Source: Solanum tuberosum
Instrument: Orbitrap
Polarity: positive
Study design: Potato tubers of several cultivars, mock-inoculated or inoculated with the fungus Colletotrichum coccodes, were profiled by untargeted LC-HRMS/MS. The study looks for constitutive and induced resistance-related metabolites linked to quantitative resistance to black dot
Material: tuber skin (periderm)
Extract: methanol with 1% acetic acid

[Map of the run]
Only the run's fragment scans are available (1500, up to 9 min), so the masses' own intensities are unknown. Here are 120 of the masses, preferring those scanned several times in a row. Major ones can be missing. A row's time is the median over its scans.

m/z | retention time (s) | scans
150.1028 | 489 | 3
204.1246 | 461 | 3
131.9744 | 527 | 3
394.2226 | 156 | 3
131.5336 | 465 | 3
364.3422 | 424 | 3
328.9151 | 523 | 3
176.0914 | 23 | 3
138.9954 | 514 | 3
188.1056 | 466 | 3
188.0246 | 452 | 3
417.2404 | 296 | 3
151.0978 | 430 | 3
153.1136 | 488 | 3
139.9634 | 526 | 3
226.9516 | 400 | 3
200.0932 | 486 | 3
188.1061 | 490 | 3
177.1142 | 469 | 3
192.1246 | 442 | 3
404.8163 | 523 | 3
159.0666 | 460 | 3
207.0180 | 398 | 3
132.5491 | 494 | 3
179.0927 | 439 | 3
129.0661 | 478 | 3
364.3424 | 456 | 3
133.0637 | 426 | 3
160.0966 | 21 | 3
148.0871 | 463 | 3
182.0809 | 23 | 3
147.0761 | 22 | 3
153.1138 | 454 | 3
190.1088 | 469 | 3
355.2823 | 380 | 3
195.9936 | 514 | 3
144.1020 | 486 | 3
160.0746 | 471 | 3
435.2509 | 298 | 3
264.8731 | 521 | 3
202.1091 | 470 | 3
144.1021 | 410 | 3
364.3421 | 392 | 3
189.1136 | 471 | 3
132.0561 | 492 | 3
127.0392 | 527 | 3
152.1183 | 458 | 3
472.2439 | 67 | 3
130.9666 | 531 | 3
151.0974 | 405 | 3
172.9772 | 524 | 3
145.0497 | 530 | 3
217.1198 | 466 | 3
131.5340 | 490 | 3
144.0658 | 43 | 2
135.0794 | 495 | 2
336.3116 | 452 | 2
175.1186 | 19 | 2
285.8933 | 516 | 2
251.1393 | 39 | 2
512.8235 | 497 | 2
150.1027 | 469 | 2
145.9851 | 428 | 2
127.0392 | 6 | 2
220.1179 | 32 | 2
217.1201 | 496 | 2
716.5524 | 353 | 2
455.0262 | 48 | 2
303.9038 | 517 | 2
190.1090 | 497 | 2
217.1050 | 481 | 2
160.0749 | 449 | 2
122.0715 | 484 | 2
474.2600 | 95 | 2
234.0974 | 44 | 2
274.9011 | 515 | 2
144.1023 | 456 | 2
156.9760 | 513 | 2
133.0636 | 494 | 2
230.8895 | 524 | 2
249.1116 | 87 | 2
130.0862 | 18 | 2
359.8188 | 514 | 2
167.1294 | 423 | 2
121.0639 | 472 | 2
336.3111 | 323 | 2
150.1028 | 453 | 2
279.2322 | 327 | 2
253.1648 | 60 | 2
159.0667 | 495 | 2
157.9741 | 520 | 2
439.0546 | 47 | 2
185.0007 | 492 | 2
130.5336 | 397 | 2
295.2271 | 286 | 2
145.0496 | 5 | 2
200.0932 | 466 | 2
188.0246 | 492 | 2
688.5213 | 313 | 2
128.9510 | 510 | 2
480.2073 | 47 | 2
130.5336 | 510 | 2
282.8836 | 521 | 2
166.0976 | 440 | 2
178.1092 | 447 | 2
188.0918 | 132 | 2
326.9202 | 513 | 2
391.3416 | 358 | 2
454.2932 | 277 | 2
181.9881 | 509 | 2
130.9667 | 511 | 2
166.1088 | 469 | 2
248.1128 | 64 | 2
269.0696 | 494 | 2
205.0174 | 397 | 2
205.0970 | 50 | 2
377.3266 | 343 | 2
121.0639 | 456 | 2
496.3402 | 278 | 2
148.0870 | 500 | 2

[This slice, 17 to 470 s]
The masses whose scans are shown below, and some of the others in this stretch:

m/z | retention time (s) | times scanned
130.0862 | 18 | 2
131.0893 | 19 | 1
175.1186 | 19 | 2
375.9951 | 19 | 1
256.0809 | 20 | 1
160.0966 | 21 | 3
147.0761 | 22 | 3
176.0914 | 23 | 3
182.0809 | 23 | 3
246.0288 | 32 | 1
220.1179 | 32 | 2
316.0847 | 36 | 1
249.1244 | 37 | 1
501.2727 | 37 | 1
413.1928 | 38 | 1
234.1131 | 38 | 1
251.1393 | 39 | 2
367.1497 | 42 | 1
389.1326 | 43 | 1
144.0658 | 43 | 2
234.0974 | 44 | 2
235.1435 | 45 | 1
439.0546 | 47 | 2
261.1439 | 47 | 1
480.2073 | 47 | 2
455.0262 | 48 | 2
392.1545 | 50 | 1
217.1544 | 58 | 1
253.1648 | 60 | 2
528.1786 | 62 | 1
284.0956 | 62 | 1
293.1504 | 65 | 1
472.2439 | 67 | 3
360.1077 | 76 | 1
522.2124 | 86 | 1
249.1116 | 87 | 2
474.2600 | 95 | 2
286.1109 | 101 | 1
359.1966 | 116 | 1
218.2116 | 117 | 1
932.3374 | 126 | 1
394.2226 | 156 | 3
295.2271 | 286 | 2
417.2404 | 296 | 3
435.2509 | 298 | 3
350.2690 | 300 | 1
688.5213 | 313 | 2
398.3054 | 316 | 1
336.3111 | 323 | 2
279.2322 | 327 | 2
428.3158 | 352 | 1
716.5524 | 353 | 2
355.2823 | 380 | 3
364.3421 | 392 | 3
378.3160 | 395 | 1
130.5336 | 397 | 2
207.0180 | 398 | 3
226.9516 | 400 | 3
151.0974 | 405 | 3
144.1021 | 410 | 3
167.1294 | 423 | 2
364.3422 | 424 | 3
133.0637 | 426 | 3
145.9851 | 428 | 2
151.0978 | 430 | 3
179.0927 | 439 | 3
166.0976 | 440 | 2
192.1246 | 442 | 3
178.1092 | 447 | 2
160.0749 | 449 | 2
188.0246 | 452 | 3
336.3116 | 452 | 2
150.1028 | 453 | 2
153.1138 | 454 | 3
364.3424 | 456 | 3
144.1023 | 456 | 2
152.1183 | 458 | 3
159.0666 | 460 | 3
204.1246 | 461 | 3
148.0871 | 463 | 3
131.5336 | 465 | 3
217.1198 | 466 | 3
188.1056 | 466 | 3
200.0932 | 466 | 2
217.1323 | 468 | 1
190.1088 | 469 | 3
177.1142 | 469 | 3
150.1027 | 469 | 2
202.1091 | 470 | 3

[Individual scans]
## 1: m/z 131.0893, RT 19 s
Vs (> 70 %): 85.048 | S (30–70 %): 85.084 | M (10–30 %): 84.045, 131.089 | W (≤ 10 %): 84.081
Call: Best ion formula, uncertain: C6H12NO2+. The selected precursor is its M+1 isotope peak.

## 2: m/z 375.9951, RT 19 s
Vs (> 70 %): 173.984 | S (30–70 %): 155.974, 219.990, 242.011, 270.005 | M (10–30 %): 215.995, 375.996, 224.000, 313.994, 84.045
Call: Fragments with one fitting formula: 84.045 C4H6NO+. Formula: undetermined. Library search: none.

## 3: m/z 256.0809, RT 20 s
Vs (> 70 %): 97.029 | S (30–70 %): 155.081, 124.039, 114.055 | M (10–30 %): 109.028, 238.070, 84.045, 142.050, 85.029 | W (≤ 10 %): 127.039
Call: The ion is C11H14NO6+. Estimated probability 0.99.
Possible structures (probability): 7% ribosylnicotinic acid, O=C([O-])c1ccc[n+](C2OC(CO)C(O)C2O)c1 as [M+H]+; 3% O=C(CN1C(=O)CCC1C(=O)O)C(O)C(O)C(O)CO as [M+H-2H2O]+; 90% other
Fragment ions: 238.070 C11H12NO5+ (loss of H2O); 142.050 C6H8NO3+; 127.039 C6H7O3+; 124.039 C6H6NO2+; 114.055 C5H8NO2+; 109.028 C6H5O2+; 97.029 C5H5O2+; 85.029 C4H5O2+; 84.045 C4H6NO+

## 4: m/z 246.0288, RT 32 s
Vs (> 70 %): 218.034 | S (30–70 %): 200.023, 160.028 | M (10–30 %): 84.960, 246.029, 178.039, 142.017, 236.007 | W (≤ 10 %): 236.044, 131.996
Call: Precursor loses CO to 218.034, CH2O2 to 200.023, C3H2O3 to 160.028. Formula: undetermined. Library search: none.

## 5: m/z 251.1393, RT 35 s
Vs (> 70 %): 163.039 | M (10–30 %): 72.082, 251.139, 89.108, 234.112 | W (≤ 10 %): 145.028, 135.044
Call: Neutral formula C13H18N2O3 ([M+H]+); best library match Caffeoyl putrescin, SMILES NCCCCNC(=O)C=Cc1ccc(O)c(O)c1.
Fragment ions: 251.139 C13H19N2O3+ precursor; 234.112 C13H16NO3+ (loss of NH3); 163.039 C9H7O3+ caffeoyl acylium; 135.044 C8H7O2+ (*C=Cc1ccc(O)c(O)c1); 89.108 C4H13N2+ (*NCCCCN); 72.082 C4H10N+ (*CCCCN)

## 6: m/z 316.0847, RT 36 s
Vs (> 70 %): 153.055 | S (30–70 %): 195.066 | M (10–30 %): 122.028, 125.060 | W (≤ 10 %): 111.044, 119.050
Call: Ion C13H18NO6S+, likely [M+H]+ of C13H17NO6S; structure open. Estimated probability 0.96.
Possible structures for C13H17NO6S [M+H]+ (probability): 22% COc1cc(C(CC(=O)O)SCC(N)C(=O)O)ccc1O (in silico); 78% other
Fragment ions: 195.066 C10H11O4+; 153.055 C8H9O3+; 125.060 C7H9O2+; 122.028 C3H8NO2S+; 111.044 C6H7O2+

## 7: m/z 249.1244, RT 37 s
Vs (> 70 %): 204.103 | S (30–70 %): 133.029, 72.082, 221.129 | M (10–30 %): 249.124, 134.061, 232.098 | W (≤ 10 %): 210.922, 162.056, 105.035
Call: The ion is C13H17N2O3+. Estimated probability 0.98.
Possible structures for C13H16N2O3 [M+H]+ (probability): 17% NCCCCNC(=O)C=CC1=CC(=O)C(=O)C=C1 (in silico); 83% other
Fragment ions: 249.124 C13H17N2O3+ precursor; 232.098 C13H14NO3+ (loss of NH3); 221.129 C12H17N2O2+ (loss of CO); 204.103 C12H14NO2+ (loss of CH3NO); 162.056 C9H8NO2+ (loss of C4H9NO); 134.061 C8H8NO+; 133.029 C8H5O2+; 105.035 C7H5O+; 72.082 C4H10N+

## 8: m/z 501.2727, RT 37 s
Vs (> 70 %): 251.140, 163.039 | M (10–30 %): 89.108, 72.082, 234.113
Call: Elutes with scan 5, and together they fit one molecule, C13H18N2O3, as [M+H]+ there and [2M+H]+ here. That would make the ion C26H37N4O6+.
Fragment ions: 251.140 C13H19N2O3+; 234.113 C13H16NO3+; 163.039 C9H7O3+; 89.108 C4H13N2+; 72.082 C4H10N+

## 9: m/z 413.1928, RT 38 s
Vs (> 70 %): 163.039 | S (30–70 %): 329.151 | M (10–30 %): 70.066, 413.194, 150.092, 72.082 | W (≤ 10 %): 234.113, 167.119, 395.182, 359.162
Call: Ion C19H29N2O8+, likely [M+H]+ of C19H28N2O8; structure open. Estimated probability 0.97.
Possible structures for C19H28N2O8 [M+H]+ (probability): 17% O=C(C=Cc1ccc(O)c(O)c1)NCCCCNCC(=O)C(O)C(O)C(O)CO (in silico); 83% other
Fragment ions: 413.194 C19H29N2O8+ precursor; 395.182 C19H27N2O7+ (loss of H2O); 359.162 C19H23N2O5+ (loss of 3 H2O); 329.151 C18H21N2O4+; 234.113 C13H16NO3+; 167.119 C9H15N2O+; 163.039 C9H7O3+; 150.092 C9H12NO+; 72.082 C4H10N+; 70.066 C4H8N+

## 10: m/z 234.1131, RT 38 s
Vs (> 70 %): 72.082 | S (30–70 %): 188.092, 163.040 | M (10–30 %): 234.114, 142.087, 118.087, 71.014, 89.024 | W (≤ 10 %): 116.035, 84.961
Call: Appears at about the same time as scan 5, and the two masses fit one molecule, C13H18N2O3, as [M+H]+ there and [M+H-NH3]+ here. That would make the ion C13H16NO3+.
Fragment ions: 234.114 C13H16NO3+ precursor; 163.040 C9H7O3+ (loss of C4H9N); 142.087 C7H12NO2+ (loss of C6H4O); 118.087 C5H12NO2+; 116.035 C4H6NO3+; 89.024 C3H5O3+; 72.082 C4H10N+; 71.014 C3H3O2+

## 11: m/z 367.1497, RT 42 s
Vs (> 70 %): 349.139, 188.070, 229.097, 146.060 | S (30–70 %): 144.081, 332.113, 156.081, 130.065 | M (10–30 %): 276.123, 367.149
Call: [M+H]+ of C17H22N2O7; probably 1-beta-D-Glucopyranosyl-L-tryptophan, NC(Cc1cn(C2OC(CO)C(O)C(O)C2O)c2ccccc12)C(=O)O or a near isomer. Estimated probability 0.85.
Fragment ions: 367.149 C17H23N2O7+ precursor; 349.139 C17H21N2O6+ (loss of H2O); 332.113 C17H18NO6+ (loss of H2O + NH3); 276.123 C15H18NO4+ (loss of C2H5NO3); 229.097 C13H13N2O2+; 188.070 C11H10NO2+; 156.081 C11H10N+; 146.060 C9H8NO+; 144.081 C10H10N+; 130.065 C9H8N+

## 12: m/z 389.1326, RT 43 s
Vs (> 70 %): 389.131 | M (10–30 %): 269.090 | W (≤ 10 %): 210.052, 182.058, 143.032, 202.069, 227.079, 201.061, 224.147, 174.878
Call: Appears at about the same time as scan 11, and the two masses fit one molecule, C17H22N2O7, as [M+H]+ there and [M+Na]+ here. That would make the ion C17H22N2NaO7+.
Possible structures for C17H22N2O7 [M+Na]+ (probability): 20% O=CC(NC(Cc1c[nH]c2ccccc12)C(=O)O)C(O)C(O)C(O)CO (in silico); 7% O=C(O)C(Cc1c[nH]c2ccccc12)NCC(=O)C(O)C(O)C(O)CO; 73% other
Fragment ions: 389.131 C17H22N2NaO7+ precursor; 269.090 C13H14N2NaO3+; 227.079 C11H12N2NaO2+; 210.052 C11H9NNaO2+; 202.069 C6H13NNaO5+; 182.058 C10H9NNaO+; 143.032 C4H8NaO4+

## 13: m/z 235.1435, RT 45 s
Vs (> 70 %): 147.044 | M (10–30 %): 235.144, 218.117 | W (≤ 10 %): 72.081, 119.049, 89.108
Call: Formula C13H18N2O2, ion [M+H]+. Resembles Coumaroyl putrescin (NCCCCNC(=O)C=Cc1ccc(O)cc1) but not peak for peak; possibly an isomer.
Fragment ions: 235.144 C13H19N2O2+ precursor; 218.117 C13H16NO2+ (loss of NH3); 147.044 C9H7O2+ (loss of C4H12N2); 119.049 C8H7O+; 89.108 C4H13N2+

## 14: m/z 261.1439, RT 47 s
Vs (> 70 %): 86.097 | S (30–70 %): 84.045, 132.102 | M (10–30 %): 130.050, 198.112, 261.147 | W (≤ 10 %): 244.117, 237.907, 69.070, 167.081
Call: Neutral formula C11H20N2O5 ([M+H]+); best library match gamma-Glutamylleucine, SMILES CC(C)CC(NC(=O)CCC(N)C(=O)O)C(=O)O. Stereochemistry is not determined.
Fragment ions: 261.147 C11H21N2O5+ precursor; 244.117 C11H18NO5+ (loss of NH3); 198.112 C10H16NO3+ (loss of CH5NO2); 132.102 C6H14NO2+; 130.050 C5H8NO3+; 86.097 C5H12N+; 84.045 C4H6NO+

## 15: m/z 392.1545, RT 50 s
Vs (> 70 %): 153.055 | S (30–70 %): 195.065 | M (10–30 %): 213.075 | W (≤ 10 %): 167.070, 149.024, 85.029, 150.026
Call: Ion C16H26NO10+, likely [M+NH4]+ of C16H22O10; structure open. Estimated probability 0.98. Class: Organooxygen compounds.
Fragment ions: 213.075 C10H13O5+; 195.065 C10H11O4+; 167.070 C9H11O3+; 153.055 C8H9O3+; 149.024 C8H5O3+

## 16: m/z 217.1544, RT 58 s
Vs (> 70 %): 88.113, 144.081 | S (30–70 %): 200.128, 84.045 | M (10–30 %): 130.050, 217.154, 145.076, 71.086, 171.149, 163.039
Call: Ion C10H21N2O3+, likely [M+H]+ of C10H20N2O3; structure open. Estimated probability 0.97.
Possible structures for C10H20N2O3 [M+H]+ (probability): 18% 2-amino-5-oxo-5-(pentylamino)pentanoic acid, CCCCCNC(=O)CCC(N)C(=O)O; 7% 2-amino-5-(2-methylbutylamino)-5-oxopentanoic acid, CCC(C)CNC(=O)CCC(N)C(=O)O (in silico); 5% CC(C)CCNC(=O)CCC(N)C(=O)O (in silico); 70% other
Fragment ions: 217.154 C10H21N2O3+ precursor; 200.128 C10H18NO3+ (loss of NH3); 171.149 C9H19N2O+ (loss of CH2O2); 130.050 C5H8NO3+ (loss of C5H13N); 88.113 C5H14N+; 84.045 C4H6NO+; 71.086 C5H11+

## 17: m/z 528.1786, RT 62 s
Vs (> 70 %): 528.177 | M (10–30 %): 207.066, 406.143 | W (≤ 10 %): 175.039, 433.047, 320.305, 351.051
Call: Formula candidates: C27H31NO8P+ 0.76. If right, neutral C27H30NO8P, [M+H]+. Under C27H31NO8P+: assigned ions: 406.143 C20H25NO6P+, 207.066 C11H11O4+, 175.039 C10H7O3+. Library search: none.

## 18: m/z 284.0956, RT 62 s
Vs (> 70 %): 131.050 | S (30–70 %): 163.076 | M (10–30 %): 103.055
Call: The ion is C13H18NO4S+. Estimated probability 1.00.
Fragment ions: 163.076 C10H11O2+; 131.050 C9H7O+; 103.055 C8H7+

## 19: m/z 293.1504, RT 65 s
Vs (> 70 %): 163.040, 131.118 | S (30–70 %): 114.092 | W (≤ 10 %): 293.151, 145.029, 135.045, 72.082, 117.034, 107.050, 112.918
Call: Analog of Caffeoyl putrescin (NCCCCNC(=O)C=Cc1ccc(O)c(O)c1); mass difference +42.0106, +C2H2O. So [M+H]+ of C15H20N2O4. The link is tentative.
Fragment ions: 293.151 C15H21N2O4+ precursor; 163.040 C9H7O3+; 145.029 C9H5O2+; 135.045 C8H7O2+; 131.118 C6H15N2O+; 117.034 C8H5O+; 114.092 C6H12NO+; 107.050 C7H7O+; 72.082 C4H10N+

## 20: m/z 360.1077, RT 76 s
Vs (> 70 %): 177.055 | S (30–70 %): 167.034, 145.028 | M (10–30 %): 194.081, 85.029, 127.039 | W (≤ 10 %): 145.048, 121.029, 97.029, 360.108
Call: Ion C18H18NO7+, likely [M+H]+ of C18H17NO7; structure open. Estimated probability 0.78.
Possible structures for C18H17NO7 [M+H]+ (probability): 9% COc1cc(C=CC(=O)NC(C(=O)O)c2ccc(O)c(O)c2)ccc1O (in silico); 4% Avenanthramide 2, COc1cc(C=CC(=O)Nc2cc(OC)c(O)cc2C(=O)O)ccc1O; 87% other
Fragment ions: 360.108 C18H18NO7+ precursor; 194.081 C10H12NO3+; 177.055 C10H9O3+; 167.034 C8H7O4+; 145.028 C9H5O2+; 127.039 C6H7O3+; 121.029 C7H5O2+; 97.029 C5H5O2+; 85.029 C4H5O2+

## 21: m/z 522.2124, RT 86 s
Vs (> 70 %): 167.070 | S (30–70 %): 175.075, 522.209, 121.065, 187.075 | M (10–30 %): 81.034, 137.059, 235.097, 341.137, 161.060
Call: Fragments with one fitting formula: 81.034 C5H5O+. Formula candidates: C29H32NO8+ 0.31. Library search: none.

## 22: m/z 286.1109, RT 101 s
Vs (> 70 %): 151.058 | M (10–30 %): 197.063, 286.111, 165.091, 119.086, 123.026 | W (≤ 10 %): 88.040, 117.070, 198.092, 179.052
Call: Best ion formula, uncertain: C13H20NO4S+. Estimated probability 0.80.
Fragment ions: 286.111 C13H20NO4S+ precursor; 198.092 C13H12NO+; 197.063 C10H13O2S+ (loss of C3H7NO2); 179.052 C10H11OS+; 165.091 C10H13O2+; 151.058 C9H11S+; 123.026 C7H7S+; 119.086 C9H11+; 117.070 C9H9+; 88.040 C3H6NO2+

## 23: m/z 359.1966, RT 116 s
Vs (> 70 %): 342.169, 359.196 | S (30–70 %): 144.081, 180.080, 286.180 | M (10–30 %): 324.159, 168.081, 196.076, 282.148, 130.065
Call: Ion C20H27N2O4+, likely [M+H]+ of C20H26N2O4; structure open. Estimated probability 0.75.
Possible structures for C20H26N2O4 [M+H]+ (probability): 15% O=C(O)CCCCCCCC1NC(C(=O)O)Cc2c1[nH]c1ccccc21 (in silico); 85% other
Fragment ions: 359.196 C20H27N2O4+ precursor; 342.169 C20H24NO4+ (loss of NH3); 324.159 C20H22NO3+ (loss of H2O + NH3); 286.180 C18H24NO2+ (loss of C2H3NO2); 282.148 C18H20NO2+ (loss of C2H7NO2); 196.076 C13H10NO+; 180.080 C13H10N+; 168.081 C12H10N+; 144.081 C10H10N+; 130.065 C9H8N+

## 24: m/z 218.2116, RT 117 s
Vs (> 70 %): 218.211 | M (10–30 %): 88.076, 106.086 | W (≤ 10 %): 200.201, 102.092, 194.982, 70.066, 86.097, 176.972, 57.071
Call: Tentatively 2-[2-hydroxyethyl(octyl)amino]ethanol, CCCCCCCCN(CCO)CCO (C12H27NO2, [M+H]+). Estimated probability 0.56. Class: Organonitrogen compounds.
Possible structures (probability): 56% 2-[2-hydroxyethyl(octyl)amino]ethanol, CCCCCCCCN(CCO)CCO as [M+H]+; 7% Dodecanoic acid, CCCCCCCCCCCC(=O)O as [M+NH4]+; 37% other
Fragment ions: 218.211 C12H28NO2+ precursor; 200.201 C12H26NO+ (loss of H2O); 106.086 C4H12NO2+; 102.092 C5H12NO+; 88.076 C4H10NO+; 86.097 C5H12N+; 70.066 C4H8N+; 57.071 C4H9+

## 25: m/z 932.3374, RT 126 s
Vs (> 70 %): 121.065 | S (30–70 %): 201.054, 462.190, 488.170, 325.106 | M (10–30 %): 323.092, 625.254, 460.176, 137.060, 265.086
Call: Ion C46H54N5O14S+, likely [M+H]+ of C46H53N5O14S; structure open. Estimated probability 0.72.
Possible structures for C46H53N5O14S [M+H]+ (probability): 6% COc1cc(C(SCC(NC(=O)CCC(N)C(=O)O)C(=O)NCC(=O)O)C2C(=O)N(CCc3ccc(O)cc3)C(c3ccc(O)c(OC)c3)C2C(=O)NCCc2ccc(O)cc2)ccc1O (in silico); 5% COc1cc(C=C(C(=O)NCCc2ccc(O)cc2)C(C(=O)NCCc2ccc(O)cc2)C(SCC(NC(=O)CCC(N)C(=O)O)C(=O)NCC(=O)O)c2ccc(O)c(OC)c2)ccc1O (in silico); 89% other
Fragment ions: 137.060 C8H9O2+; 121.065 C8H9O+

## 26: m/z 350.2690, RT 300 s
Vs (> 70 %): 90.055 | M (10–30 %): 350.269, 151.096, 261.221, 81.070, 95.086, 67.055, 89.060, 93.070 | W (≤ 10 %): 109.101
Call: A weak lead: FA 18:3 amide of alanine, C21H35NO3, [M+H]+. Estimated probability 0.60.
Fragment ions: 350.269 C21H36NO3+ precursor; 261.221 C18H29O+ (loss of C3H7NO2); 109.101 C8H13+; 95.086 C7H11+; 93.070 C7H9+; 90.055 C3H8NO2+; 81.070 C6H9+; 67.055 C5H7+

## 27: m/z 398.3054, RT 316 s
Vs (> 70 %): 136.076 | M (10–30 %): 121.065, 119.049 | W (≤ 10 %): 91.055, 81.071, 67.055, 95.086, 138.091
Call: A weak lead: FA 18:3 amide of tyramine, C26H39NO2, [M+H]+. Estimated probability 0.51.
Fragment ions: 138.091 C8H12NO+; 136.076 C8H10NO+; 121.065 C8H9O+; 119.049 C8H7O+; 95.086 C7H11+; 91.055 C7H7+; 81.071 C6H9+; 67.055 C5H7+

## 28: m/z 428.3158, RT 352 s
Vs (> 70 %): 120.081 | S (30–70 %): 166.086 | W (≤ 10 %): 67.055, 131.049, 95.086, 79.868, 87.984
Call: A weak lead: FA 18:2 amide of phenylalanine, C27H41NO3, [M+H]+. Estimated probability 0.50.
Fragment ions: 166.086 C9H12NO2+; 131.049 C9H7O+; 120.081 C8H10N+; 67.055 C5H7+

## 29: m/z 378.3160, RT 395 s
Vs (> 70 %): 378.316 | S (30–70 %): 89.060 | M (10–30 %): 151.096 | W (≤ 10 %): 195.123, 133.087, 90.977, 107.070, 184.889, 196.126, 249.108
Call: Fragments with one fitting formula: 133.087 C6H13O3+, 107.070 C4H11O3+, 89.060 C4H9O2+. Formula: undetermined. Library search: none.

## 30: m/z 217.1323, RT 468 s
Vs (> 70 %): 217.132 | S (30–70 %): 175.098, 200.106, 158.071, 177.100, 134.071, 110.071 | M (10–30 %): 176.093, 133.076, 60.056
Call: Precursor loses NH3 to 200.106. Fragments with one fitting formula: 133.076 C8H9N2+. Formula: undetermined. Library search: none.

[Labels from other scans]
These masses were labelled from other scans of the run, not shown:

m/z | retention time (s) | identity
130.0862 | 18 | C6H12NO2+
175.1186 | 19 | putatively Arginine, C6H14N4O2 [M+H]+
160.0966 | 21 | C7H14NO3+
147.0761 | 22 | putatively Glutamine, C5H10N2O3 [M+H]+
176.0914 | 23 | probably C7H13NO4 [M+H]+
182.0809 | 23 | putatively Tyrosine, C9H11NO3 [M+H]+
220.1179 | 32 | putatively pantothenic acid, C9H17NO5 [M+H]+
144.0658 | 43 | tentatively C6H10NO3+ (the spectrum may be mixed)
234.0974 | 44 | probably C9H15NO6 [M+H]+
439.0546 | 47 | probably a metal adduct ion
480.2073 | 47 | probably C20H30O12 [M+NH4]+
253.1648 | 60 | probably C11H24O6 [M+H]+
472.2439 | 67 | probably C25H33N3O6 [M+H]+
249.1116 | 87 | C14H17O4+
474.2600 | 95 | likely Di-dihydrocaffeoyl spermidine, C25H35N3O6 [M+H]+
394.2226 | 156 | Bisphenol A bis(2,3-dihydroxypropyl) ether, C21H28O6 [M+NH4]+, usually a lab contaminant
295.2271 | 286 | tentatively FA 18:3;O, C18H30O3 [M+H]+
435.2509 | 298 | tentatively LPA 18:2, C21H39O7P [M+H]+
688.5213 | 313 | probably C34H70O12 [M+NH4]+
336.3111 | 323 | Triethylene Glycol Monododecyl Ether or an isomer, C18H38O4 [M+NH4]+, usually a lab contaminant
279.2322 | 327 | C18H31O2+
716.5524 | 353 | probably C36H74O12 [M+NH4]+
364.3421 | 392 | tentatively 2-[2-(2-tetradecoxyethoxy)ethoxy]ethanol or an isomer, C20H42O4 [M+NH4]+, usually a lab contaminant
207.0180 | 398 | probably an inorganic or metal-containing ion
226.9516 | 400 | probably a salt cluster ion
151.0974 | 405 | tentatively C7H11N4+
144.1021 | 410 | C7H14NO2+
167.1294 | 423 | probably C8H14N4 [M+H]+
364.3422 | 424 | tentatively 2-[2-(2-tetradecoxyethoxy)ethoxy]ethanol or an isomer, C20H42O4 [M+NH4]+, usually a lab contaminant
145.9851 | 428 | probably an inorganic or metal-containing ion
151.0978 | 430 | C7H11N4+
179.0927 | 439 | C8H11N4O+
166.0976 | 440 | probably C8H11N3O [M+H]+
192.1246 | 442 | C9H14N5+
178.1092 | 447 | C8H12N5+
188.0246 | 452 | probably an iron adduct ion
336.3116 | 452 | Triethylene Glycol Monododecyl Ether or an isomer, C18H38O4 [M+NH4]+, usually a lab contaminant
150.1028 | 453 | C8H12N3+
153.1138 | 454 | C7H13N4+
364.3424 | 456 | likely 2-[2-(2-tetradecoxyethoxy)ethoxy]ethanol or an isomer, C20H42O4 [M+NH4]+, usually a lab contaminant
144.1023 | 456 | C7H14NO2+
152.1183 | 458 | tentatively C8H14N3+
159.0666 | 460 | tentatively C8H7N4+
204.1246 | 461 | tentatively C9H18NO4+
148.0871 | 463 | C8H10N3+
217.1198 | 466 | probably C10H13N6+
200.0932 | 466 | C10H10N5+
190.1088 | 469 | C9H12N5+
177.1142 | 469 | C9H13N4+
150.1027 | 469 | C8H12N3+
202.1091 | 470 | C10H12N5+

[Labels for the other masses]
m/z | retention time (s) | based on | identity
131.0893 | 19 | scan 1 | perhaps an isotope peak of C6H12NO2+
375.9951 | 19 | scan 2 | not assigned
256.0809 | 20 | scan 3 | C11H14NO6+
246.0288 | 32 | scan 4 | not assigned
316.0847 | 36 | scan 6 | probably C13H17NO6S [M+H]+
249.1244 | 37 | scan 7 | C13H17N2O3+
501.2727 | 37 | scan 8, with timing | probably [2M+H]+ of the molecule that gives 251.1393 (putatively Caffeoyl putrescin)
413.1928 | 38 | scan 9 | probably C19H28N2O8 [M+H]+
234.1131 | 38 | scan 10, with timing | probably [M+H-NH3]+ of the molecule that gives 251.1393 (putatively Caffeoyl putrescin)
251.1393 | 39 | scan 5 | putatively Caffeoyl putrescin, C13H18N2O3 [M+H]+
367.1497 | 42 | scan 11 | likely 1-beta-D-Glucopyranosyl-L-tryptophan or an isomer, C17H22N2O7 [M+H]+
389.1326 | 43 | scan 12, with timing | probably [M+Na]+ of the molecule that gives 367.1497 (likely 1-beta-D-Glucopyranosyl-L-tryptophan or an isomer)
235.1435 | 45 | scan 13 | tentatively Coumaroyl putrescin or an isomer, C13H18N2O2 [M+H]+
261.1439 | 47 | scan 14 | putatively gamma-Glutamylleucine or an isomer, C11H20N2O5 [M+H]+
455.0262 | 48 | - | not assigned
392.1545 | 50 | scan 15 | probably C16H22O10 [M+NH4]+
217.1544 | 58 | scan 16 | probably C10H20N2O3 [M+H]+
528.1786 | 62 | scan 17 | not assigned
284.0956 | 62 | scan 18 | C13H18NO4S+
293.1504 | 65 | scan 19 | probably C15H20N2O4 [M+H]+
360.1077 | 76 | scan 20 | probably C18H17NO7 [M+H]+
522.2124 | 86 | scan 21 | not assigned
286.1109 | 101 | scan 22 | tentatively C13H20NO4S+
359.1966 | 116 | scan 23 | probably C20H26N2O4 [M+H]+
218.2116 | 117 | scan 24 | tentatively 2-[2-hydroxyethyl(octyl)amino]ethanol, C12H27NO2 [M+H]+, usually a lab contaminant
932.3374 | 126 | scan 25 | probably C46H53N5O14S [M+H]+
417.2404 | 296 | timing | probably [M+H-H2O]+ of the molecule that gives 435.2509 (tentatively LPA 18:2)
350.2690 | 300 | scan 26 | tentatively FA 18:3 amide of alanine, C21H35NO3 [M+H]+
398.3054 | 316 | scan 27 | tentatively FA 18:3 amide of tyramine, C26H39NO2 [M+H]+
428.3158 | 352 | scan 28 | tentatively FA 18:2 amide of phenylalanine, C27H41NO3 [M+H]+
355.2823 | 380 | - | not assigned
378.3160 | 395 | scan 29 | not assigned
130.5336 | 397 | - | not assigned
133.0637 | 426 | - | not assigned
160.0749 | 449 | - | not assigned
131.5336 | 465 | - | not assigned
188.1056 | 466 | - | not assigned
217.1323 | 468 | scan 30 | not assigned

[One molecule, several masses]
- At 39 s, 3 masses probably come from one molecule, putatively Caffeoyl putrescin (C13H18N2O3): 251.1393 [M+H]+, 501.2727 [2M+H]+ and 234.1131 [M+H-NH3]+.
- At 42 s, 2 masses probably come from one molecule, likely 1-beta-D-Glucopyranosyl-L-tryptophan or an isomer (C17H22N2O7): 367.1497 [M+H]+ and 389.1326 [M+Na]+.
- At 298 s, 2 masses probably come from one molecule, tentatively LPA 18:2 (C21H39O7P): 435.2509 [M+H]+ and 417.2404 [M+H-H2O]+.